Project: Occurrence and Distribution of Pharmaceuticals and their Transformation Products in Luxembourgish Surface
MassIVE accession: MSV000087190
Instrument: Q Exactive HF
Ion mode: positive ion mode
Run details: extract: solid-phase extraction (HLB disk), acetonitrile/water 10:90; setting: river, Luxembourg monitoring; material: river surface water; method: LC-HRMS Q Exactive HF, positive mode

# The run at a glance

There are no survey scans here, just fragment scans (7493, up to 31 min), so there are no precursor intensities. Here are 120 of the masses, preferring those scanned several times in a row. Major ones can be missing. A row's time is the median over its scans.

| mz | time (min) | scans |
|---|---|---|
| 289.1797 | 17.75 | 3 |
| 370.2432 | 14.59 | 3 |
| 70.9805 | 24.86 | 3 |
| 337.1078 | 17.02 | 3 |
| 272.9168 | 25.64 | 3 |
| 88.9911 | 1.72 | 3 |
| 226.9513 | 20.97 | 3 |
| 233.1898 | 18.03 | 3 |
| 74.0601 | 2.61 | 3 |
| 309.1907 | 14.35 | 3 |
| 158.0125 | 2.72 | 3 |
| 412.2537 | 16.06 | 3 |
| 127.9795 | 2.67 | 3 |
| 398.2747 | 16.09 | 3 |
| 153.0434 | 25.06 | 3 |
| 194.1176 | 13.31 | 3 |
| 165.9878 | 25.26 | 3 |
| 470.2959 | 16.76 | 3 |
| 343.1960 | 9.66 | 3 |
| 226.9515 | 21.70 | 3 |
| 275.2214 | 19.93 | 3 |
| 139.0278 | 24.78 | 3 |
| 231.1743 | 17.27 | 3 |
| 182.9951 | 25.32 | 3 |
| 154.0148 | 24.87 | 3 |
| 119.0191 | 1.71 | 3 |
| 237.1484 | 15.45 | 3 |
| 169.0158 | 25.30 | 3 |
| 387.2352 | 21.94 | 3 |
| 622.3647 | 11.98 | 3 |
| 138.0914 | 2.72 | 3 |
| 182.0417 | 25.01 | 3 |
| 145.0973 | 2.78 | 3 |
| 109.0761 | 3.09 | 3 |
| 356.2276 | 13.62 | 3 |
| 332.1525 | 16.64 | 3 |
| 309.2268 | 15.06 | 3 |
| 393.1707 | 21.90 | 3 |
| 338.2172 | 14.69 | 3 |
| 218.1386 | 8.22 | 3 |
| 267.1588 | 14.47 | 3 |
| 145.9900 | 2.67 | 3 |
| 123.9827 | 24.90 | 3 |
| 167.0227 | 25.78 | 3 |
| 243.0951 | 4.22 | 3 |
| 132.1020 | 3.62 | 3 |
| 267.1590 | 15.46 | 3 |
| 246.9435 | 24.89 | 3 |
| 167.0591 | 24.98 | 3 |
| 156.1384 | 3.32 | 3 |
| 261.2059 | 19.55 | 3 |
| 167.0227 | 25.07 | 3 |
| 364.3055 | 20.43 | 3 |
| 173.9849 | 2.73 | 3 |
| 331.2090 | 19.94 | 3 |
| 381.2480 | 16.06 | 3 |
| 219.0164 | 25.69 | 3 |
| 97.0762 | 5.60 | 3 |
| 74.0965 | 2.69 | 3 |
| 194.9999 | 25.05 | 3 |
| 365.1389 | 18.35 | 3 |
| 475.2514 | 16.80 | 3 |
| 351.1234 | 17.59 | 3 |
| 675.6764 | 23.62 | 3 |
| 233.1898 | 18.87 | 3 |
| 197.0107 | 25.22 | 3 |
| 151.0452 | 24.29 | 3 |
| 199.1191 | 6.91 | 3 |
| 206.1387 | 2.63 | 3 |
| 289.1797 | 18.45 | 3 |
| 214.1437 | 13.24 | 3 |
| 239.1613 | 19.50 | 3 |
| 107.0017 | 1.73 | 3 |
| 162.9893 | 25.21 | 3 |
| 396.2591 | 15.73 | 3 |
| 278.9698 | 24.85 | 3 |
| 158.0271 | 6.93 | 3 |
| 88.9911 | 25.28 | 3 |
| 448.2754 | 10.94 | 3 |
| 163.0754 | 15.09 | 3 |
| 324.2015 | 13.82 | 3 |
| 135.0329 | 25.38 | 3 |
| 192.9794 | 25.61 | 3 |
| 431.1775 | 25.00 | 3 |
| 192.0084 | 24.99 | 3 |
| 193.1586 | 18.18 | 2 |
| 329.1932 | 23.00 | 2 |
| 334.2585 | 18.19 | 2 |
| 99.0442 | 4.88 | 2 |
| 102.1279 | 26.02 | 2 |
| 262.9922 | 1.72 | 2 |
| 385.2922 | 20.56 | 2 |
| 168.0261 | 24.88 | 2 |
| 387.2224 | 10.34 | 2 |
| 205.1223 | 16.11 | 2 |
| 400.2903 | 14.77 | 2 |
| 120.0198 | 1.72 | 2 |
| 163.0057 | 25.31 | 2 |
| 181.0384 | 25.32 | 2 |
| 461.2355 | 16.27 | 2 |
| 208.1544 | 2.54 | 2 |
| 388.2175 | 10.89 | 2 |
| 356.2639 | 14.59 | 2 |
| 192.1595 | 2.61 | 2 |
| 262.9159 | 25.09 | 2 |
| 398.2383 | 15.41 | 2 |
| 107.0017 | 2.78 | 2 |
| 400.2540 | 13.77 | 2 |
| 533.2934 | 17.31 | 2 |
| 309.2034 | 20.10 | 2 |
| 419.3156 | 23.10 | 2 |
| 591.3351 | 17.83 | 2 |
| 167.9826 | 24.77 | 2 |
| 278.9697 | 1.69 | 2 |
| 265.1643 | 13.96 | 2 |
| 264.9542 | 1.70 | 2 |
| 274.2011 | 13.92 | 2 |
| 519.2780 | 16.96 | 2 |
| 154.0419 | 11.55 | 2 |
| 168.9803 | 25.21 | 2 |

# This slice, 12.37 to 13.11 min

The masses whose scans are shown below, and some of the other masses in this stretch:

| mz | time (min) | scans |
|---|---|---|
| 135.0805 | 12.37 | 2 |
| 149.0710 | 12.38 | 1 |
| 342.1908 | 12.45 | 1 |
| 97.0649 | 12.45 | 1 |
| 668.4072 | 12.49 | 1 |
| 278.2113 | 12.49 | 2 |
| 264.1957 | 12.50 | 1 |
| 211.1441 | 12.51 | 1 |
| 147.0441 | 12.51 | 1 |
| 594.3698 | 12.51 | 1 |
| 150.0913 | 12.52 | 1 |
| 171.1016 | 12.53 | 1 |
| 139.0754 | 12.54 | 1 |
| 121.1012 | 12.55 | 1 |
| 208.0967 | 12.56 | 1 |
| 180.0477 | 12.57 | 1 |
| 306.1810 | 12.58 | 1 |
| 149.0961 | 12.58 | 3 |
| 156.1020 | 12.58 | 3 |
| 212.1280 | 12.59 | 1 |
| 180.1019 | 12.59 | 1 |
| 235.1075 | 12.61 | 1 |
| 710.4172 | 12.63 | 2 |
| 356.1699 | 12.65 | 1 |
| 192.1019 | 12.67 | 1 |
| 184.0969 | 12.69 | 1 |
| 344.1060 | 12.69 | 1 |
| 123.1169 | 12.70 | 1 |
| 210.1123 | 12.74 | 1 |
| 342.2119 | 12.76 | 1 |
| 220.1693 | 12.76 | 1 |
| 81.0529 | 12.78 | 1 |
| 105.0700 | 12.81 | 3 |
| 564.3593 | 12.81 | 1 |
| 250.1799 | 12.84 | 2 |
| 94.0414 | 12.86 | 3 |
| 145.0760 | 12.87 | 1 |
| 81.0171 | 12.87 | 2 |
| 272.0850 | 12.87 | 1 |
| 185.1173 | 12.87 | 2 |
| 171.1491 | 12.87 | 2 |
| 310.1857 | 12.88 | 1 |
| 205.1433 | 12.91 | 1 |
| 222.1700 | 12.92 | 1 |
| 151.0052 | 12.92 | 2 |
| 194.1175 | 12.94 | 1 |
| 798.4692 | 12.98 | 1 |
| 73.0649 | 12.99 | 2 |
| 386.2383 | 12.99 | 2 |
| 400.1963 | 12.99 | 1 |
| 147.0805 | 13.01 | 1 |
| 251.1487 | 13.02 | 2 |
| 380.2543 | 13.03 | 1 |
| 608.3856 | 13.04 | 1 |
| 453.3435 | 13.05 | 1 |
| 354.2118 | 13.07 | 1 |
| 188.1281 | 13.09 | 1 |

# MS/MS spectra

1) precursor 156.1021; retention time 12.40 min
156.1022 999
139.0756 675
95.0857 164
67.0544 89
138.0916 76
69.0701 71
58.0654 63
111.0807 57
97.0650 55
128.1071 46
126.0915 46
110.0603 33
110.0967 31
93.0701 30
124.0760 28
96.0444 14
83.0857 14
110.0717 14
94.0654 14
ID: Composition C8H14NO2+; not identified further.
Fragment ions:
- 156.1022 = C8H14NO2+ precursor
- 139.0756 = C8H11O2+ (NH3 lost)
- 138.0916 = C8H12NO+ (H2O lost)
- 128.1071 = C7H14NO+ (CO lost)
- 126.0915 = C7H12NO+ (CH2O lost)
- 124.0760 = C7H10NO+ (CH4O lost)
- 111.0807 = C7H11O+ (CH3NO lost)
- 110.0967 = C7H12N+ (CH2O2 lost)
- 110.0603 = C6H8NO+ (C2H6O lost)
- 97.0650 = C6H9O+ (C2H5NO lost)
- 95.0857 = C7H11+ (CH3NO2 lost)
- 93.0701 = C7H9+ (CH5NO2 lost)
- 69.0701 = C5H9+ (C3H5NO2 lost)
- 67.0544 = C5H7+ (C3H7NO2 lost)
- 58.0654 = C3H8N+ (C5H6O2 lost)

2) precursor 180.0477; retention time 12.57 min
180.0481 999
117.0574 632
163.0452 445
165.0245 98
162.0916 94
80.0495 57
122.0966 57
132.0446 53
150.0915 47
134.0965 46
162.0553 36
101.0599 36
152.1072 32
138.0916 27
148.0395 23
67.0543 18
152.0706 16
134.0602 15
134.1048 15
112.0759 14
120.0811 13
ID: Ion C9H10NOS+, likely [M+H]+ of C9H9NOS; structure open.
Fragment ions:
- 180.0481 = C9H10NOS+ precursor
- 165.0245 = C8H7NOS+•
- 163.0452 = C9H9NS+•
- 132.0446 = C8H6NO+ (CH4S lost)
- 117.0574 = C8H7N+•
- 80.0495 = C5H6N+ (C4H4OS lost)

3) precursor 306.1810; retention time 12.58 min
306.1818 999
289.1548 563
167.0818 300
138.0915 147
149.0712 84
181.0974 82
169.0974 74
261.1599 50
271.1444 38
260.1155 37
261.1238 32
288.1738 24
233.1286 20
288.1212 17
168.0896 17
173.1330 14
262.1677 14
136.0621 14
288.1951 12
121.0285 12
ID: Tentative composition C16H24N3O3+.
Fragment ions:
- 306.1818 = C16H24N3O3+ precursor
- 289.1548 = C16H21N2O3+ (NH3 lost)
- 271.1444 = C16H19N2O2+ (H2O + NH3 lost)
- 261.1599 = C15H21N2O2+ (CH3NO lost)
- 261.1238 = C14H17N2O3+ (C2H7N lost)
- 181.0974 = C9H13N2O2+
- 169.0974 = C8H13N2O2+
- 167.0818 = C8H11N2O2+
- 149.0712 = C8H9N2O+
- 138.0915 = C8H12NO+

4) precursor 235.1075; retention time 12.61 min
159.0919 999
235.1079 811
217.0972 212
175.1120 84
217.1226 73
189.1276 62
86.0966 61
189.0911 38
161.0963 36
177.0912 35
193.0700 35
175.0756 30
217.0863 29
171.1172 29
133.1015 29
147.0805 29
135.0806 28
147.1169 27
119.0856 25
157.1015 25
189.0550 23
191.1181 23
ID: Ion C12H15N2O3+, likely [M+H]+ of C12H14N2O3; structure open.
Fragment ions:
- 235.1079 = C12H15N2O3+ precursor
- 217.0972 = C12H13N2O2+ (H2O lost)
- 159.0919 = C10H11N2+ (C2H4O3 lost)

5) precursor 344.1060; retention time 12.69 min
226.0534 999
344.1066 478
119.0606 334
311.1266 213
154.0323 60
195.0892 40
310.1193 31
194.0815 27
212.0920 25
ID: Ion C17H18N3O3S+, likely [M+H]+ of C17H17N3O3S; structure open. Likely class: Benzimidazoles.
Candidates for C17H17N3O3S [M+H]+, with the chance of each:
- Cc1c(OCCC(=O)O)ccnc1CSc1nc2ccccc2[nH]1 (in silico), p=0.22
- other, p=0.78
Fragment ions:
- 344.1066 = C17H18N3O3S+ precursor
- 311.1266 = C17H17N3O3+•
- 226.0534 = C10H12NO3S+
- 154.0323 = C7H8NOS+
- 119.0606 = C7H7N2+

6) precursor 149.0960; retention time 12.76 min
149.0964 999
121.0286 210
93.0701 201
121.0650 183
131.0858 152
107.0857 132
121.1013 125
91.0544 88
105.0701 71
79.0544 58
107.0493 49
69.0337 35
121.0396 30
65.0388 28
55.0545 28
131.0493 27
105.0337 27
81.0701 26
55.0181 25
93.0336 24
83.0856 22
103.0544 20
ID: Composition C10H13O+; not identified further.
Fragment ions:
- 149.0964 = C10H13O+ precursor
- 131.0858 = C10H11+ (H2O lost)
- 121.1013 = C9H13+ (CO lost)
- 121.0650 = C8H9O+ (C2H4 lost)
- 107.0857 = C8H11+ (C2H2O lost)
- 107.0493 = C7H7O+ (C3H6 lost)
- 105.0701 = C8H9+ (C2H4O lost)
- 105.0337 = C7H5O+ (C3H8 lost)
- 103.0544 = C8H7+ (C2H6O lost)
- 93.0701 = C7H9+ (C3H4O lost)
- 93.0336 = C6H5O+ (C4H8 lost)
- 91.0544 = C7H7+ (C3H6O lost)
- 83.0856 = C6H11+ (C4H2O lost)
- 81.0701 = C6H9+ (C4H4O lost)
- 79.0544 = C6H7+ (C4H6O lost)
- 69.0337 = C4H5O+ (C6H8 lost)
- 65.0388 = C5H5+ (C5H8O lost)
- 55.0545 = C4H7+ (C6H6O lost)
- 55.0181 = C3H3O+ (C7H10 lost)

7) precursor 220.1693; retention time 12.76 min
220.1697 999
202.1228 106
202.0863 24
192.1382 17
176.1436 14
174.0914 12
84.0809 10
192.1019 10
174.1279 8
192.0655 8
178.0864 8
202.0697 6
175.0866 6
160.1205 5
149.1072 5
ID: Mass differences fit C2H4 to 192.1382. By mass alone: 174.1279 C12H16N+, 84.0809 C5H10N+. No formula scored well. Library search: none.

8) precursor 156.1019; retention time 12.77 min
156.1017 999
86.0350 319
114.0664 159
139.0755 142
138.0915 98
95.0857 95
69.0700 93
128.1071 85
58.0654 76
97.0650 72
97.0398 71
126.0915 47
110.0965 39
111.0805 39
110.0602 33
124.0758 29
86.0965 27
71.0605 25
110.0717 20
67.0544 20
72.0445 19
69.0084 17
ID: Ion C8H14NO2+, likely [M+H]+ of C8H13NO2; structure open.
Candidates for C8H13NO2 [M+H]+, with the chance of each:
- Bemegride, CCC1(C)CC(=O)NC(=O)C1, p=0.10
- other, p=0.90
Fragment ions:
- 156.1017 = C8H14NO2+ precursor
- 139.0755 = C8H11O2+ (NH3 lost)
- 138.0915 = C8H12NO+ (H2O lost)
- 128.1071 = C7H14NO+ (CO lost)
- 126.0915 = C7H12NO+ (CH2O lost)
- 124.0758 = C7H10NO+ (CH4O lost)
- 111.0805 = C7H11O+ (CH3NO lost)
- 110.0965 = C7H12N+ (CH2O2 lost)
- 110.0602 = C6H8NO+ (C2H6O lost)
- 97.0650 = C6H9O+ (C2H5NO lost)
- 95.0857 = C7H11+ (CH3NO2 lost)
- 86.0965 = C5H12N+ (C3H2O2 lost)
- 72.0445 = C3H6NO+ (C5H8O lost)
- 69.0700 = C5H9+ (C3H5NO2 lost)
- 67.0544 = C5H7+ (C3H7NO2 lost)
- 58.0654 = C3H8N+ (C5H6O2 lost)

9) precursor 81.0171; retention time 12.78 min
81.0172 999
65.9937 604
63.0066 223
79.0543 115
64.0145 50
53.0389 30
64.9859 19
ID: Mass differences fit H2O to 63.0066. No formula scored well. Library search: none.

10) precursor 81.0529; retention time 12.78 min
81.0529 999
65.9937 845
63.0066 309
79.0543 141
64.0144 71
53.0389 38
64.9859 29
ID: Tentative composition C5H6N+. What was isolated is the M+1 isotope of that ion.

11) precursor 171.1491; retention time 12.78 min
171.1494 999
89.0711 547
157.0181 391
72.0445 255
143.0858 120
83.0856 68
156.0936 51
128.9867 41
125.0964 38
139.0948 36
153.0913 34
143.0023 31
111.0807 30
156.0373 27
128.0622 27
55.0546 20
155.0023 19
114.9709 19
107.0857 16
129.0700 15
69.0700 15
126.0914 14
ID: [M+H]+ of C9H18N2O; a weak lead is 3-Cyclohexyl-1,1-dimethylurea, CN(C)C(=O)NC1CCCCC1 or something close to it.
Candidates for C9H18N2O [M+H]+, with the chance of each:
- 3-Cyclohexyl-1,1-dimethylurea, CN(C)C(=O)NC1CCCCC1, p=0.29
- other, p=0.71
Fragment ions:
- 171.1494 = C9H19N2O+ precursor
- 125.0964 = C8H13O+ (CH6N2 lost)
- 111.0807 = C7H11O+ (C2H8N2 lost)
- 89.0711 = C3H9N2O+ (C6H10 lost)
- 83.0856 = C6H11+ (C3H8N2O lost)
- 72.0445 = C3H6NO+ (C6H13N lost)

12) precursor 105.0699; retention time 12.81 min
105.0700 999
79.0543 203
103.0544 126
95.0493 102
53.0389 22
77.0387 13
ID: Composition C8H9+; not identified further.

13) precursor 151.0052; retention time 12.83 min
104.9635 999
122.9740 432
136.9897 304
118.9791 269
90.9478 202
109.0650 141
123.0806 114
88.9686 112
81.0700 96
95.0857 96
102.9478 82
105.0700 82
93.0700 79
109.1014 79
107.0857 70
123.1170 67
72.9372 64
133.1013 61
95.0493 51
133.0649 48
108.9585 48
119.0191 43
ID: Likely inorganic or metal-containing ion.

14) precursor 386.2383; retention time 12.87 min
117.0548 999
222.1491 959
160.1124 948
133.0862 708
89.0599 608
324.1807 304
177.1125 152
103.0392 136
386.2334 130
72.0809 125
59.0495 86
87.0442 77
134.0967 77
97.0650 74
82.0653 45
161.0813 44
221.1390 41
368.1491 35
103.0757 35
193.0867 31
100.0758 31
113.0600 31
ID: Tentative composition C16H36NO9+.
Fragment ions:
- 222.1491 = C13H20NO2+
- 221.1390 = C10H21O5+
- 177.1125 = C8H17O4+
- 161.0813 = C7H13O4+
- 160.1124 = C11H14N+
- 133.0862 = C6H13O3+
- 117.0548 = C5H9O3+
- 103.0392 = C4H7O3+
- 97.0650 = C6H9O+
- 89.0599 = C4H9O2+
- 87.0442 = C4H7O2+
- 59.0495 = C3H7O+

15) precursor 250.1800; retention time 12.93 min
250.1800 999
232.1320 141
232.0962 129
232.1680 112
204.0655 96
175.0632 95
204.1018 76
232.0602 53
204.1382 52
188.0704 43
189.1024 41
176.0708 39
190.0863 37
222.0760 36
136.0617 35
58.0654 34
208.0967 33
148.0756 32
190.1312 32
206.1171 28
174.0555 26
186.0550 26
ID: Tentative composition C15H24NO2+.

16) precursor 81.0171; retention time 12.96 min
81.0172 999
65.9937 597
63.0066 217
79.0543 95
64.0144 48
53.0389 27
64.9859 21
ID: Mass differences fit H2O to 63.0066. No formula scored well. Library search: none.

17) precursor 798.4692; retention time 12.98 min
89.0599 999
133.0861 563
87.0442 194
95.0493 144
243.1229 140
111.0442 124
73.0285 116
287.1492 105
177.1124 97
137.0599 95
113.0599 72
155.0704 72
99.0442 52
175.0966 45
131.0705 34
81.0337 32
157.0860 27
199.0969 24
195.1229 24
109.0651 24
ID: By mass alone: 155.0704 C8H11O3+, 133.0861 C6H13O3+, 113.0599 C6H9O2+, 111.0442 C6H7O2+, 99.0442 C5H7O2+, 95.0493 C6H7O+, 89.0599 C4H9O2+, 87.0442 C4H7O2+, 73.0285 C3H5O2+. Often a marker: 133.0861 (polyethylene glycol unit), 89.0599 (polyethylene glycol unit); isomers are possible. No formula scored well. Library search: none.

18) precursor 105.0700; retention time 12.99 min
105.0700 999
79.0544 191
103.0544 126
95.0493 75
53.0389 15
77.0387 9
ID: Composition C8H9+; not identified further.

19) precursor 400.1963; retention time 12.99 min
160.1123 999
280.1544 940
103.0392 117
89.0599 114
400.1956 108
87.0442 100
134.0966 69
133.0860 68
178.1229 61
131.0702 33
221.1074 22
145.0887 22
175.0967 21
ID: Formula candidates: C19H30NO8+, score 0.85. Top candidate: [M+NH4]+ of C19H26O8. Under C19H30NO8+: assigned product ions: 280.1544 C15H22NO4+, 178.1229 C11H16NO+, 160.1123 C11H14N+, 133.0860 C6H13O3+, 103.0392 C4H7O3+, 89.0599 C4H9O2+, 87.0442 C4H7O2+. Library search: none.

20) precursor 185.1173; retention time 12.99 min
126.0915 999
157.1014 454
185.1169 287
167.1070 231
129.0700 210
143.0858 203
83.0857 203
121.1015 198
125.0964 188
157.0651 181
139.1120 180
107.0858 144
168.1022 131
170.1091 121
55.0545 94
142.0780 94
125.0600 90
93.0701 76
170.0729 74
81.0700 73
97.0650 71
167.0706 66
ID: Ion C10H17O3+, likely [M+H]+ of C10H16O3; structure open.

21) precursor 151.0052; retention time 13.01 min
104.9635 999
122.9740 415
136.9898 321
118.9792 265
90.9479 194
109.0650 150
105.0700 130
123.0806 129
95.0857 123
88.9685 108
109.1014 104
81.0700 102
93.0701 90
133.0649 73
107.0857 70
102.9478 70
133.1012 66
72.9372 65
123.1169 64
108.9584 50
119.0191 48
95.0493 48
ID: Likely inorganic or metal-containing ion.

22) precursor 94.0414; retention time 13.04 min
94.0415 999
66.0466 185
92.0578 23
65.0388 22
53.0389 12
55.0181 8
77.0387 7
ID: Mass differences fit CO to 66.0466. By mass alone: 65.0388 C5H5+, 53.0389 C4H5+. No formula scored well. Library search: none.

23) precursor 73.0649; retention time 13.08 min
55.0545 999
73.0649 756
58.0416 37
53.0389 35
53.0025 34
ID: Ion C4H9O+, likely [M+H]+ of C4H8O; structure open. Likely class: Organooxygen compounds.
Candidates for C4H8O [M+H]+, with the chance of each:
- Butanone, CCC(C)=O, p=0.47
- 2-methylpropanal, CC(C)C=O, p=0.11
- other, p=0.42
Fragment ions:
- 73.0649 = C4H9O+ precursor
- 55.0545 = C4H7+ (H2O lost)

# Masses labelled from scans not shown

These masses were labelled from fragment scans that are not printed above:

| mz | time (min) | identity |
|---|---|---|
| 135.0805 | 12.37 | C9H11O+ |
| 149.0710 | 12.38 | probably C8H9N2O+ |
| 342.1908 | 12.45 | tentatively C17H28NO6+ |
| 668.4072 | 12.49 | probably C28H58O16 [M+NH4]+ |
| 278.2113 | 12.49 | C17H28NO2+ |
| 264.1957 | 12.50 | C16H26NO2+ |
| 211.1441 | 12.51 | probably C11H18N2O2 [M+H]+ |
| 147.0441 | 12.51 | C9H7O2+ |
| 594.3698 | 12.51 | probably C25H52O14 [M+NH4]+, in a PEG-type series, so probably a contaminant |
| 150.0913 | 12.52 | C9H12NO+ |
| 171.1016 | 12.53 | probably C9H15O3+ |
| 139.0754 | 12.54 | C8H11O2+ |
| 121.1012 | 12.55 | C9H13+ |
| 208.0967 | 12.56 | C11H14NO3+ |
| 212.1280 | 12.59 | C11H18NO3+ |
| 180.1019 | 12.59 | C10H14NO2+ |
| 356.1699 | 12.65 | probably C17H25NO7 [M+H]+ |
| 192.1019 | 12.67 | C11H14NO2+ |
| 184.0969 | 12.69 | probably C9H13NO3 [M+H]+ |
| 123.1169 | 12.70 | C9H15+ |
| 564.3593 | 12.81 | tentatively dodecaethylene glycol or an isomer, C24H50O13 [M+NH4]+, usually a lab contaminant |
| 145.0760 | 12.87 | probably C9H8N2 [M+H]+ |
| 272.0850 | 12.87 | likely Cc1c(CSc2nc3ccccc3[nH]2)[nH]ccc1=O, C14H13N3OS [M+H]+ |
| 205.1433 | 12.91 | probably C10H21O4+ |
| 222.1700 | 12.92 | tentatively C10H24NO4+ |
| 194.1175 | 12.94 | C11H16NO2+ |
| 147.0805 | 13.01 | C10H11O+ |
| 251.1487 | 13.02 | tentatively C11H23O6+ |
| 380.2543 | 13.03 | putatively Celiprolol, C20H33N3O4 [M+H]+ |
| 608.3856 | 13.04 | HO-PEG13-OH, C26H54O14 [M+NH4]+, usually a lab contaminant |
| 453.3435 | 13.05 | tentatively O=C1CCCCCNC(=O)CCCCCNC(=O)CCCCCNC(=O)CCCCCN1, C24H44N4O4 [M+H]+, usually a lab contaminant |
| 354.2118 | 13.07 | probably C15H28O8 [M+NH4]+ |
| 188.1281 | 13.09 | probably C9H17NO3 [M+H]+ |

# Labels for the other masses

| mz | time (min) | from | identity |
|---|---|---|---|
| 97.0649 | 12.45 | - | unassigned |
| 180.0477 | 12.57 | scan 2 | probably C9H9NOS [M+H]+ |
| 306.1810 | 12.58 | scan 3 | tentatively C16H24N3O3+ |
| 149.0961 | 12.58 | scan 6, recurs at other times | C10H13O+ (perhaps background, or a peak's tail) |
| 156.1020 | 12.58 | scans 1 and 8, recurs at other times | probably C8H13NO2 [M+H]+ (perhaps background, or a peak's tail) |
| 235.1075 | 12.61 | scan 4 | probably C12H14N2O3 [M+H]+ |
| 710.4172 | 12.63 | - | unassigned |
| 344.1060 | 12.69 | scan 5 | probably C17H17N3O3S [M+H]+ |
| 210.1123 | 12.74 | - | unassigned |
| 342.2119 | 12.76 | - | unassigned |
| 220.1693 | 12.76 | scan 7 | unassigned |
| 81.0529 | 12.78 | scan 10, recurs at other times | perhaps an isotope peak of C5H6N+ (perhaps background, or a peak's tail) |
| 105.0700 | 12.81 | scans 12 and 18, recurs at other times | probably C8H9+ (perhaps background, or a peak's tail) |
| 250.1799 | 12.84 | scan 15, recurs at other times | tentatively C15H24NO2+ (perhaps background, or a peak's tail) |
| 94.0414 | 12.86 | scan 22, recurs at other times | unassigned (perhaps background, or a peak's tail) |
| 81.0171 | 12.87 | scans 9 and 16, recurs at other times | unassigned (perhaps background, or a peak's tail) |
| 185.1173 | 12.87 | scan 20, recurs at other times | probably C10H16O3 [M+H]+ (perhaps background, or a peak's tail) |
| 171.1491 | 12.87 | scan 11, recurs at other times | tentatively 3-Cyclohexyl-1,1-dimethylurea or an isomer, C9H18N2O [M+H]+ (perhaps background, or a peak's tail) |
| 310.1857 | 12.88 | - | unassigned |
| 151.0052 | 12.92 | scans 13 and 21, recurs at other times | probably an inorganic or metal-containing ion (perhaps background, or a peak's tail) |
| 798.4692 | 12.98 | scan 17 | unassigned |
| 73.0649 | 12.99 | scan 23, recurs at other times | probably C4H8O [M+H]+ (perhaps background, or a peak's tail) |
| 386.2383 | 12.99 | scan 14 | tentatively C16H36NO9+ |
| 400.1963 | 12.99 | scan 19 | unassigned |